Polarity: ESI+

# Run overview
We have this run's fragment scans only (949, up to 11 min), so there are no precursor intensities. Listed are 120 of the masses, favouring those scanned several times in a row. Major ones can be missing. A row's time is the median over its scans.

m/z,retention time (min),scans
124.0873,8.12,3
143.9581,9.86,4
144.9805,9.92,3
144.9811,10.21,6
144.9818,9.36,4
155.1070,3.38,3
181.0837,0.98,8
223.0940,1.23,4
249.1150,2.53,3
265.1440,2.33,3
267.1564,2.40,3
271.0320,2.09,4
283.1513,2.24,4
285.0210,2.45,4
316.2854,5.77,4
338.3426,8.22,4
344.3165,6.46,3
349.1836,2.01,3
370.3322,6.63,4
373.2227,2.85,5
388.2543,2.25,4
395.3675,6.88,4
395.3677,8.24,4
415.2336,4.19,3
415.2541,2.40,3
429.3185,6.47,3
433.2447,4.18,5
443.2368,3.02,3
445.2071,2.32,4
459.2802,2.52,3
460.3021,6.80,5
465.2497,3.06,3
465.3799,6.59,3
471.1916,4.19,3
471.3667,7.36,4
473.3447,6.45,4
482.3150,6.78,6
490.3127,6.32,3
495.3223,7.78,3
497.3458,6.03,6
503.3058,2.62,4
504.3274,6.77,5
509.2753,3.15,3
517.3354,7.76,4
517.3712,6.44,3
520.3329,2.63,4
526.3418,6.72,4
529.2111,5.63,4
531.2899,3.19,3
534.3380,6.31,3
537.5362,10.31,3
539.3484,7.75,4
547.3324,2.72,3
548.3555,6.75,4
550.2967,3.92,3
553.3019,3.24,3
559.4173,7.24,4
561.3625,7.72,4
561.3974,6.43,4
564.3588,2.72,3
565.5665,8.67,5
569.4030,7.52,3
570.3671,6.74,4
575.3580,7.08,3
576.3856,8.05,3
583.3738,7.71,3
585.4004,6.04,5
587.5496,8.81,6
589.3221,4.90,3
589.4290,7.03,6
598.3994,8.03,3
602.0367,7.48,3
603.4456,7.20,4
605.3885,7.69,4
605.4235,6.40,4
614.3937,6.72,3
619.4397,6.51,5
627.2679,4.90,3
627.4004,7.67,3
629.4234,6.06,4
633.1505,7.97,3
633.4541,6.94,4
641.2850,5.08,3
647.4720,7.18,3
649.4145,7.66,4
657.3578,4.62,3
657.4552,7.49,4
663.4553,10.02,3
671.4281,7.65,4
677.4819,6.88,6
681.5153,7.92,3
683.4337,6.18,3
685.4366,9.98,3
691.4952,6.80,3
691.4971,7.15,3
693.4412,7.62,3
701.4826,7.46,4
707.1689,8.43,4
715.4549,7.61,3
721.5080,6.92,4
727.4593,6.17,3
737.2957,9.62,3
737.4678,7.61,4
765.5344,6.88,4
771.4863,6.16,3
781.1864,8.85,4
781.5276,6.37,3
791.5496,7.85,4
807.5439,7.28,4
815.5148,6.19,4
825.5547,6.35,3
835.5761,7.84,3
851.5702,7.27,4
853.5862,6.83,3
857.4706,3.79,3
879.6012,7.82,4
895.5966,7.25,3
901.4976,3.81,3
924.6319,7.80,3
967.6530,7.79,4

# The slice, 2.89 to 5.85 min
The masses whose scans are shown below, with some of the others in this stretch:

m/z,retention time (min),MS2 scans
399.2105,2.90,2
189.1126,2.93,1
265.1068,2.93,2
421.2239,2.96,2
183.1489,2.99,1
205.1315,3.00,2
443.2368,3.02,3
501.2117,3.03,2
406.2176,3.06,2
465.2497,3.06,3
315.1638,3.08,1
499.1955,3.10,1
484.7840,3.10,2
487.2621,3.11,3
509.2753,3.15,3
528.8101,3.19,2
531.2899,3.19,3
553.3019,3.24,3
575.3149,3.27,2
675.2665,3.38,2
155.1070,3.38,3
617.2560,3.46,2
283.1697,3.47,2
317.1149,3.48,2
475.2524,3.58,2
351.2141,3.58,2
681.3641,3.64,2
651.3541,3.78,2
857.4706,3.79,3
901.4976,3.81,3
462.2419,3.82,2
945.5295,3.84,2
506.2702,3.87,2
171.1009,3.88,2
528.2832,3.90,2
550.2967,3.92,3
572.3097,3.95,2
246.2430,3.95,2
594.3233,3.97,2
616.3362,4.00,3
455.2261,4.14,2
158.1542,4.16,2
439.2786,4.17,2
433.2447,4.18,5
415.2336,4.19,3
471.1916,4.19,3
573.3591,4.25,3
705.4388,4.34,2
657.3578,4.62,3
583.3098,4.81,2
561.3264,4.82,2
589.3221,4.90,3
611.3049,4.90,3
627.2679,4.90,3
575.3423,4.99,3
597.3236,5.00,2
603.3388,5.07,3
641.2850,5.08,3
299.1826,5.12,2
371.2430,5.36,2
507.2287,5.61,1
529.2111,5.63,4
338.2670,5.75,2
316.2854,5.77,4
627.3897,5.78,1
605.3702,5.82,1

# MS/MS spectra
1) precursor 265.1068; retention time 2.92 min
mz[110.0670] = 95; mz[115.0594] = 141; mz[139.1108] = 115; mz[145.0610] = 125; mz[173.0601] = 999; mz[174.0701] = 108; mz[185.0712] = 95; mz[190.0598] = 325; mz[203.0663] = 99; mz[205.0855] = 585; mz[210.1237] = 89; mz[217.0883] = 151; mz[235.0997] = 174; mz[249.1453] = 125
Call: The ion is C14H17O5+.
Fragment ions:
173.0601: C11H9O2+ (loss of C3H8O3)
205.0855: C12H13O3+ (loss of C2H4O2)

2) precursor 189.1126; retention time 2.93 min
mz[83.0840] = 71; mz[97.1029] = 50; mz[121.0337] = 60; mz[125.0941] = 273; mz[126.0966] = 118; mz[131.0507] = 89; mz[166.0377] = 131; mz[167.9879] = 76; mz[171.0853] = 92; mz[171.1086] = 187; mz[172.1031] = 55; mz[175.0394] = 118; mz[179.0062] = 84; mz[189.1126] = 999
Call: The ion is C9H17O4+. This scan alone may not settle the call.

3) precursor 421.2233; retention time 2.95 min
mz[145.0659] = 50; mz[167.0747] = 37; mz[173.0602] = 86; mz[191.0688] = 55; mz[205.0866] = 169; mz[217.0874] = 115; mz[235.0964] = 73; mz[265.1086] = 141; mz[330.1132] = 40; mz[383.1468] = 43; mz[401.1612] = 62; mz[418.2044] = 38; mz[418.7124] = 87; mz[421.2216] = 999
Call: Tentative composition C24H29N4O3+.

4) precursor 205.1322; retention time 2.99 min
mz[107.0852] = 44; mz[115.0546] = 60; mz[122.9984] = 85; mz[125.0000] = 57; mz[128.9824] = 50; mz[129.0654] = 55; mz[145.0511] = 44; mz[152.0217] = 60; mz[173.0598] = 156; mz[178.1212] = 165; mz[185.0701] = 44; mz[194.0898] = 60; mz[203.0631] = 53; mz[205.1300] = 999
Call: The ion is C10H18N2NaO+. This scan alone may not settle the call.

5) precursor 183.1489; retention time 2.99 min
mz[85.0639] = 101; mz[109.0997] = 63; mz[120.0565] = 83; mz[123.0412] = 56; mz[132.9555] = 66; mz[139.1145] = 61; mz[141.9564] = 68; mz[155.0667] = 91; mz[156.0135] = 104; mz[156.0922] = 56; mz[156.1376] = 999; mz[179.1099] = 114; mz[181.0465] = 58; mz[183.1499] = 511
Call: Tentative composition C10H19N2O+.
Fragment ions:
85.0639: C5H9O+ (loss of C5H10N2)
156.1376: C9H18NO+ (loss of HCN)
183.1499: C10H19N2O+ precursor

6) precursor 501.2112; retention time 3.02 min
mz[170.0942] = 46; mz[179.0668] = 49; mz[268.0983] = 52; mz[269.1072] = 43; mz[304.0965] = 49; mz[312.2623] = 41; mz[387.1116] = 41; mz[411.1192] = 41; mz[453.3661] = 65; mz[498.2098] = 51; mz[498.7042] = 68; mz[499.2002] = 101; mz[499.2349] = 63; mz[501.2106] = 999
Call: Tentative composition C25H34NaO9+. This ion alone may not settle the call.

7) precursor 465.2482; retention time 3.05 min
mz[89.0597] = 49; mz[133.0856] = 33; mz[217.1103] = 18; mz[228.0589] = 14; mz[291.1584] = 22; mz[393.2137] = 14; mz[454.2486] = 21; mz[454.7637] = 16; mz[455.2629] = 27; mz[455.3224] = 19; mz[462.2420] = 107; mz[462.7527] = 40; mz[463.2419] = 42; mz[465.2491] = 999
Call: By mass alone: 133.0856 C6H13O3+, 89.0597 C4H9O2+. Often a marker: 133.0856 (polyethylene glycol unit), 89.0597 (polyethylene glycol unit); isomers are possible.

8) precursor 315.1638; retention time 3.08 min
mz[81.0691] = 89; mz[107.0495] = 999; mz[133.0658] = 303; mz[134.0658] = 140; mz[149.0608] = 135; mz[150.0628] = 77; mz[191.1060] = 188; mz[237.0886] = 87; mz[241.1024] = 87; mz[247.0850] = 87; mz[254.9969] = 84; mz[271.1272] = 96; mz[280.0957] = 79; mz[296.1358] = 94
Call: By mass alone: 107.0495 C7H7O+, 81.0691 C6H9+.

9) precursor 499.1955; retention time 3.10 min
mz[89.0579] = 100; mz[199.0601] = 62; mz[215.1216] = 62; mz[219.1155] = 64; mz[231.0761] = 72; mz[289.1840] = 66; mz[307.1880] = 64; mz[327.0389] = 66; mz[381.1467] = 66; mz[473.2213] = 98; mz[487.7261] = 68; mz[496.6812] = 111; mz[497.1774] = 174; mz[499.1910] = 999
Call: Tentative composition C25H32NaO9+. This scan alone may not settle the call.

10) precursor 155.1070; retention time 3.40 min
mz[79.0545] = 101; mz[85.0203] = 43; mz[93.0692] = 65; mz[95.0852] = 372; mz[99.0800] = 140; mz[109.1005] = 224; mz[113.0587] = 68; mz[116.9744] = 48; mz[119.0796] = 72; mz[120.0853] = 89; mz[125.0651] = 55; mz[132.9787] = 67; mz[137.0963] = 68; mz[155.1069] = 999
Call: The ion is C9H15O2+.
Fragment ions:
79.0545: C6H7+ (loss of C3H8O2)
93.0692: C7H9+ (loss of C2H6O2)
95.0852: C7H11+ (loss of C2H4O2)
99.0800: C6H11O+ (loss of C3H4O)
109.1005: C8H13+ (loss of CH2O2)
113.0587: C6H9O2+ (loss of C3H6)
137.0963: C9H13O+ (loss of H2O)
155.1069: C9H15O2+ precursor
Chance of each structure for C9H14O2 [M+H]+:
5-pentyl-3H-furan-2-one, CCCCCC1=CCC(=O)O1, p=0.07
5-methyl-1-oxaspiro[3.5]nonan-2-one, CC1CCCCC12CC(=O)O2, p=0.03
other, p=0.90

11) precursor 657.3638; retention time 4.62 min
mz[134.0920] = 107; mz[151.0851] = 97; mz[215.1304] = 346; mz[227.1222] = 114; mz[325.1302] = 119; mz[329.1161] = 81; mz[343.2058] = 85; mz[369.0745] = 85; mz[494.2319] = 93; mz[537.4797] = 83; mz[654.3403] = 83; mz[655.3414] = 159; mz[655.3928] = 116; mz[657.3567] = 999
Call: Tentative composition C35H54NaO10+. This scan alone may not settle the call.

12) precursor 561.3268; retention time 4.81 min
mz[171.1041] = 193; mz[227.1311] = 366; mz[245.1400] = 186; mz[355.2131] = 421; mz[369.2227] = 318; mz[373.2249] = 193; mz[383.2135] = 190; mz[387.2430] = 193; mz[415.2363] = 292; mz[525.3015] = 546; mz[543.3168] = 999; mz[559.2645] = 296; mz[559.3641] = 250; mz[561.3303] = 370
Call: The ion is C28H49O11+. This scan alone may not settle the call.

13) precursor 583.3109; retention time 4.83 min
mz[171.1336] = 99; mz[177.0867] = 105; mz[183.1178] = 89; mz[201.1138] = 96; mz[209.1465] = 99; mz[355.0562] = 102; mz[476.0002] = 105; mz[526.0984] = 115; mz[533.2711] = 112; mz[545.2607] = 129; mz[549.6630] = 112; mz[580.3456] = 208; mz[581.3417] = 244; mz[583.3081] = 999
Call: Tentative composition C28H48NaO11+. This ion alone may not settle the call.

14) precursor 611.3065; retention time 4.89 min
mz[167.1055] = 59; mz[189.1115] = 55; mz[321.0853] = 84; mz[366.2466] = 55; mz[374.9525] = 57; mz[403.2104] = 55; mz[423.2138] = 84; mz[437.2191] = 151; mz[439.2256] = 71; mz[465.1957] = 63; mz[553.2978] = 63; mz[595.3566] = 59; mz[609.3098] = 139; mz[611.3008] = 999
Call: Tentative composition C29H48NaO12+. This scan alone may not settle the call.

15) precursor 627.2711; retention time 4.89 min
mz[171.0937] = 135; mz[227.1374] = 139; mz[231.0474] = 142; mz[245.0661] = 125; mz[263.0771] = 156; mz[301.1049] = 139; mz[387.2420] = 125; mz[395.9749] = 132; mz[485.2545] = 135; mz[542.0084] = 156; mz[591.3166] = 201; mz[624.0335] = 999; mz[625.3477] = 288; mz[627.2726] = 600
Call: Tentative composition C36H39N2O8+. This ion alone may not settle the call.

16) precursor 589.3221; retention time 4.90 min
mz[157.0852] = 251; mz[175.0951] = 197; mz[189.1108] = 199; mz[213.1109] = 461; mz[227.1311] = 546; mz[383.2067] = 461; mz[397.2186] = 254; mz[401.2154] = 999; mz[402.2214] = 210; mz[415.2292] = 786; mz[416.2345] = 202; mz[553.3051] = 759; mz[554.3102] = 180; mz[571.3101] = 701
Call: The ion is C29H49O12+. This scan alone may not settle the call.

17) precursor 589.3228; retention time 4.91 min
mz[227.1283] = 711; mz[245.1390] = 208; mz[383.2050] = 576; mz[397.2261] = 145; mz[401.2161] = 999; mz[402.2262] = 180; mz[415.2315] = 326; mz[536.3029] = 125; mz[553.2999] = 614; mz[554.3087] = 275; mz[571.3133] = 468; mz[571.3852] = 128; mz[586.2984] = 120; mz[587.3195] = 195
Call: Tentative composition C29H49O12+.
Fragment ions:
227.1283: C12H19O4+
245.1390: C12H21O5+
383.2050: C20H31O7+
401.2161: C20H33O8+
415.2315: C21H35O8+
553.2999: C29H45O10+ (loss of 2 H2O)
554.3087: C29H46O10+•

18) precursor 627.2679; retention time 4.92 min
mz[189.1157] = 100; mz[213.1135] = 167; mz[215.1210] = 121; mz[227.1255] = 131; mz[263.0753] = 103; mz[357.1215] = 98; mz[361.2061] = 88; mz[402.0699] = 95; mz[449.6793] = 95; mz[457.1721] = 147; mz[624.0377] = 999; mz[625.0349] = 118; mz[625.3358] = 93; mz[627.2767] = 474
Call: Not annotated.

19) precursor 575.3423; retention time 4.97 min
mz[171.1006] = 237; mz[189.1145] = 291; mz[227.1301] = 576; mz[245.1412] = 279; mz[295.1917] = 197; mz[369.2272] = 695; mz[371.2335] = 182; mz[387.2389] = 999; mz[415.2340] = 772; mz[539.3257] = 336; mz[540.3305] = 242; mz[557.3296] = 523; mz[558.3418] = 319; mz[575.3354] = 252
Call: The ion is C29H51O11+. This scan alone may not settle the call.

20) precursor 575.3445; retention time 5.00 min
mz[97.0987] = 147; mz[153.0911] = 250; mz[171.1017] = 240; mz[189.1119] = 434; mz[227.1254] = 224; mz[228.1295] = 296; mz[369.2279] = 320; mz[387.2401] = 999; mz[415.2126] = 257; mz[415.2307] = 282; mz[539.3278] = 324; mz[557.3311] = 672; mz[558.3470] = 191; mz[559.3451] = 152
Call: The ion is C29H51O11+. This scan alone may not settle the call.

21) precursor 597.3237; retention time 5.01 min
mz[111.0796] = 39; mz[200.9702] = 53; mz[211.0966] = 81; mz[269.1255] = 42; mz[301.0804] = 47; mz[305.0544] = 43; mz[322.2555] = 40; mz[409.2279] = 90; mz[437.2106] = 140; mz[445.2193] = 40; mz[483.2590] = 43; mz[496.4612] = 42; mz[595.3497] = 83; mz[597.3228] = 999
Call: The ion is C29H50NaO11+. This scan alone may not settle the call.

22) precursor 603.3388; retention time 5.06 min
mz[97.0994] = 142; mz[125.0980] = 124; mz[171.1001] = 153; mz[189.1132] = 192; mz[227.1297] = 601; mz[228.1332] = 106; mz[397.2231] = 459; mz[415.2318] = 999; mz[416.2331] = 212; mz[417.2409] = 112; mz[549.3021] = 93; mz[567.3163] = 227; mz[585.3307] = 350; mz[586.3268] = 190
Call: Tentative composition C30H51O12+. This ion alone may not settle the call.

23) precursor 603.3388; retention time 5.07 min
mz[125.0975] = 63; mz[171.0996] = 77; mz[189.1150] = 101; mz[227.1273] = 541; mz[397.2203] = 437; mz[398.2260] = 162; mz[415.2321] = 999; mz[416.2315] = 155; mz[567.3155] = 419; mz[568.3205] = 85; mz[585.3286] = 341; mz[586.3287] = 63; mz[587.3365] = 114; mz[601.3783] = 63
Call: Tentative composition C30H51O12+.
Fragment ions:
227.1273: C12H19O4+
397.2203: C21H33O7+
415.2321: C21H35O8+
567.3155: C30H47O10+ (loss of 2 H2O)
585.3286: C30H49O11+ (loss of H2O)

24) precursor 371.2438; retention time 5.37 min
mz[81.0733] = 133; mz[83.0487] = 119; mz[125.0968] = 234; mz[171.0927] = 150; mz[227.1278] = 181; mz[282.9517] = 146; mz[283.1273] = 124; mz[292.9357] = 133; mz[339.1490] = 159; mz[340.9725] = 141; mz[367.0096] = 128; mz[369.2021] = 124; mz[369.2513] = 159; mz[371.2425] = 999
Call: Tentative composition C20H35O6+. This scan alone may not settle the call.

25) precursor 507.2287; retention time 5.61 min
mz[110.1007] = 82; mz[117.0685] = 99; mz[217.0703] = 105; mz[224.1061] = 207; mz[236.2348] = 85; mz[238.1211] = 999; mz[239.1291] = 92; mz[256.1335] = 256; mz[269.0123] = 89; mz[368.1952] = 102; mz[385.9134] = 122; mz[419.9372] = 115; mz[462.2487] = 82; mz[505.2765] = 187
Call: [M+H]+ of C32H30N2O4, probably Asperphenamate, O=C(NC(COC(=O)C(Cc1ccccc1)NC(=O)c1ccccc1)Cc1ccccc1)c1ccccc1.
Fragment ions:
224.1061: C15H14NO+ (*C(Cc1ccccc1)NC(=O)c1ccccc1)
238.1211: C16H16NO+ (*CC(Cc1ccccc1)NC(=O)c1ccccc1)
256.1335: C16H18NO2+
Chance of each structure for C32H30N2O4 [M+H]+:
Asperphenamate, O=C(NC(COC(=O)C(Cc1ccccc1)NC(=O)c1ccccc1)Cc1ccccc1)c1ccccc1, p=0.82
other, p=0.18

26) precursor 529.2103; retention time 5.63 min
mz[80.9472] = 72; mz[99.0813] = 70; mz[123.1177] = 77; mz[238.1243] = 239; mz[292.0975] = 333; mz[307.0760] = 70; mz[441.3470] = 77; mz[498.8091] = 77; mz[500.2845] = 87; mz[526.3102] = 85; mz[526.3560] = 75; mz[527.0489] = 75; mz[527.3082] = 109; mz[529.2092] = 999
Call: Appears at about the same time as scan 25, and the two masses fit one molecule, C32H30N2O4, as [M+H]+ there and [M+Na]+ here. [M+Na]+ of C32H30N2O4, probably Asperphenamate, O=C(NC(COC(=O)C(Cc1ccccc1)NC(=O)c1ccccc1)Cc1ccccc1)c1ccccc1.

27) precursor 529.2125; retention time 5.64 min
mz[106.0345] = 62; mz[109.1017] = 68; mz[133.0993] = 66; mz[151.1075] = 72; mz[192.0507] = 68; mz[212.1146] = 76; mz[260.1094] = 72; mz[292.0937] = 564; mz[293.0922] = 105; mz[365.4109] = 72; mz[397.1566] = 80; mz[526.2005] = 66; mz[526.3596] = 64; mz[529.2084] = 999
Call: Appears at about the same time as scan 25, and together they fit one molecule, C32H30N2O4, as [M+H]+ there and [M+Na]+ here. [M+Na]+ of C32H30N2O4, probably Asperphenamate, O=C(NC(COC(=O)C(Cc1ccccc1)NC(=O)c1ccccc1)Cc1ccccc1)c1ccccc1. This scan alone may not settle the call.
Fragment ions:
109.1017: C8H13+
151.1075: C5H15N2O3+
192.0507: C7H9N2NaO3+•
212.1146: C10H16N2O3+•
292.0937: C16H15NNaO3+
529.2084: C32H30N2NaO4+ precursor
Chance of each structure for C32H30N2O4 [M+Na]+:
Asperphenamate, O=C(NC(COC(=O)C(Cc1ccccc1)NC(=O)c1ccccc1)Cc1ccccc1)c1ccccc1, p=0.81
other, p=0.19

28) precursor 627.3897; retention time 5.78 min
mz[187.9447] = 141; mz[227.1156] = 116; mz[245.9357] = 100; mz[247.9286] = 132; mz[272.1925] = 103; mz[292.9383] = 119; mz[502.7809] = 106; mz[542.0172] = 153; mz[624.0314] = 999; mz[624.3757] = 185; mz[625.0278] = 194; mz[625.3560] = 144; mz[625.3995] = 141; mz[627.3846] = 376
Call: Tentative composition C35H56NaO8+. This scan alone may not settle the call. Much of the strong signal is not assigned to this ion.

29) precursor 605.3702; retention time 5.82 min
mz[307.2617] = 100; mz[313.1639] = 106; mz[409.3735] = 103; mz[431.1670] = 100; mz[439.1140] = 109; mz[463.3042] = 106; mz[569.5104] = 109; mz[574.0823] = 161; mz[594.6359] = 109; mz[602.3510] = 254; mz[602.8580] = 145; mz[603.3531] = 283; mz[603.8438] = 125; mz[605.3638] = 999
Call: Tentative composition C34H53O9+. This scan alone may not settle the call.

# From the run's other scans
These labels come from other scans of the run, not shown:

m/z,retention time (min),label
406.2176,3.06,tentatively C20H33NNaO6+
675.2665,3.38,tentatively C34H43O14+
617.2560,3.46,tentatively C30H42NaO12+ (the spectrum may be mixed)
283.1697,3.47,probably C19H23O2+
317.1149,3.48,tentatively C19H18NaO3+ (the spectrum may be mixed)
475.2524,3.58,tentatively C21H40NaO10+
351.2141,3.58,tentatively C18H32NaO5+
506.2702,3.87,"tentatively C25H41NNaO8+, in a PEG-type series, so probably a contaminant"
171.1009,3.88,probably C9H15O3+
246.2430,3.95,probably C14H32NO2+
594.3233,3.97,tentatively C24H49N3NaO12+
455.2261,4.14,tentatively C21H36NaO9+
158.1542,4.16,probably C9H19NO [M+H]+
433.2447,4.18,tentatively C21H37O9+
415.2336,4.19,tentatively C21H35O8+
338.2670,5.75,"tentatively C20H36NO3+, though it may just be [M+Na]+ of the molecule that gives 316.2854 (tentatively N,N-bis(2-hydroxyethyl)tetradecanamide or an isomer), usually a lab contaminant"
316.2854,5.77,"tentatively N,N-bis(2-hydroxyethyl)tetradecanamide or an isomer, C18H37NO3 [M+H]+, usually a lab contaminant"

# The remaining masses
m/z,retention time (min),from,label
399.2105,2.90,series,"likely an ethoxylated polymer, in a series with steps of C2H4O"
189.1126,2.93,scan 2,probably C9H17O4+
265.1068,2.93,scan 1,C14H17O5+
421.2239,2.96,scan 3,tentatively C24H29N4O3+
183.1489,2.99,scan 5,tentatively C10H19N2O+
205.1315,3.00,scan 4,probably C10H18N2NaO+
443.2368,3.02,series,"likely an ethoxylated polymer, in a series with steps of C2H4O"
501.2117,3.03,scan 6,tentatively C25H34NaO9+
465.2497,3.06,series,"likely an ethoxylated polymer, in a series with steps of C2H4O"
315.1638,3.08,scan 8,unknown
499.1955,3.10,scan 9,tentatively C25H32NaO9+
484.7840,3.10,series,"likely an ethoxylated polymer, in a series with steps of C2H4O"
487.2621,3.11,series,"likely an ethoxylated polymer, in a series with steps of C2H4O"
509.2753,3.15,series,"likely an ethoxylated polymer, in a series with steps of C2H4O"
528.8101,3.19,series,"likely an ethoxylated polymer, in a series with steps of C2H4O"
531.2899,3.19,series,"likely an ethoxylated polymer, in a series with steps of C2H4O"
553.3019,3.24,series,"likely an ethoxylated polymer, in a series with steps of C2H4O"
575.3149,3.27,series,"likely an ethoxylated polymer, in a series with steps of C2H4O"
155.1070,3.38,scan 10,C9H15O2+
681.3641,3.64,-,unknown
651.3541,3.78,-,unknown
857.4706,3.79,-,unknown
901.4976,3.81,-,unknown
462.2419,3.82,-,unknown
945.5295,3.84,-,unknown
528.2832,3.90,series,"likely an ethoxylated polymer, in a series with steps of C2H4O"
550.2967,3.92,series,"likely an ethoxylated polymer, in a series with steps of C2H4O"
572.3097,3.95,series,"likely an ethoxylated polymer, in a series with steps of C2H4O"
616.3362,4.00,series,"likely an ethoxylated polymer, in a series with steps of C2H4O"
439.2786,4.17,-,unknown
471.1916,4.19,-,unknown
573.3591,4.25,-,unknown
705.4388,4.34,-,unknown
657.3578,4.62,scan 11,tentatively C35H54NaO10+
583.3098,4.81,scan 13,tentatively C28H48NaO11+
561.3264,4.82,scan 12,probably C28H49O11+
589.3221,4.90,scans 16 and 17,probably C29H49O12+
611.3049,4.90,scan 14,tentatively C29H48NaO12+
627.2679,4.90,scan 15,tentatively C36H39N2O8+
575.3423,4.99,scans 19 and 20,probably C29H51O11+
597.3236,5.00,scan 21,probably C29H50NaO11+
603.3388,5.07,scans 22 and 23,tentatively C30H51O12+
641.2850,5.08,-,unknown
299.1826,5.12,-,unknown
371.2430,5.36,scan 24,tentatively C20H35O6+
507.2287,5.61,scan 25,"likely Asperphenamate, C32H30N2O4 [M+H]+"
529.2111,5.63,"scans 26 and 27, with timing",probably [M+Na]+ of the molecule that gives 507.2287 (likely Asperphenamate)
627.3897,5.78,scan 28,tentatively C35H56NaO8+ (the spectrum may be mixed)
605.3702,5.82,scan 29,tentatively C34H53O9+

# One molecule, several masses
- At 5.61 min, 2 masses probably come from one molecule, likely Asperphenamate (C32H30N2O4): 507.2287 [M+H]+ and 529.2111 [M+Na]+.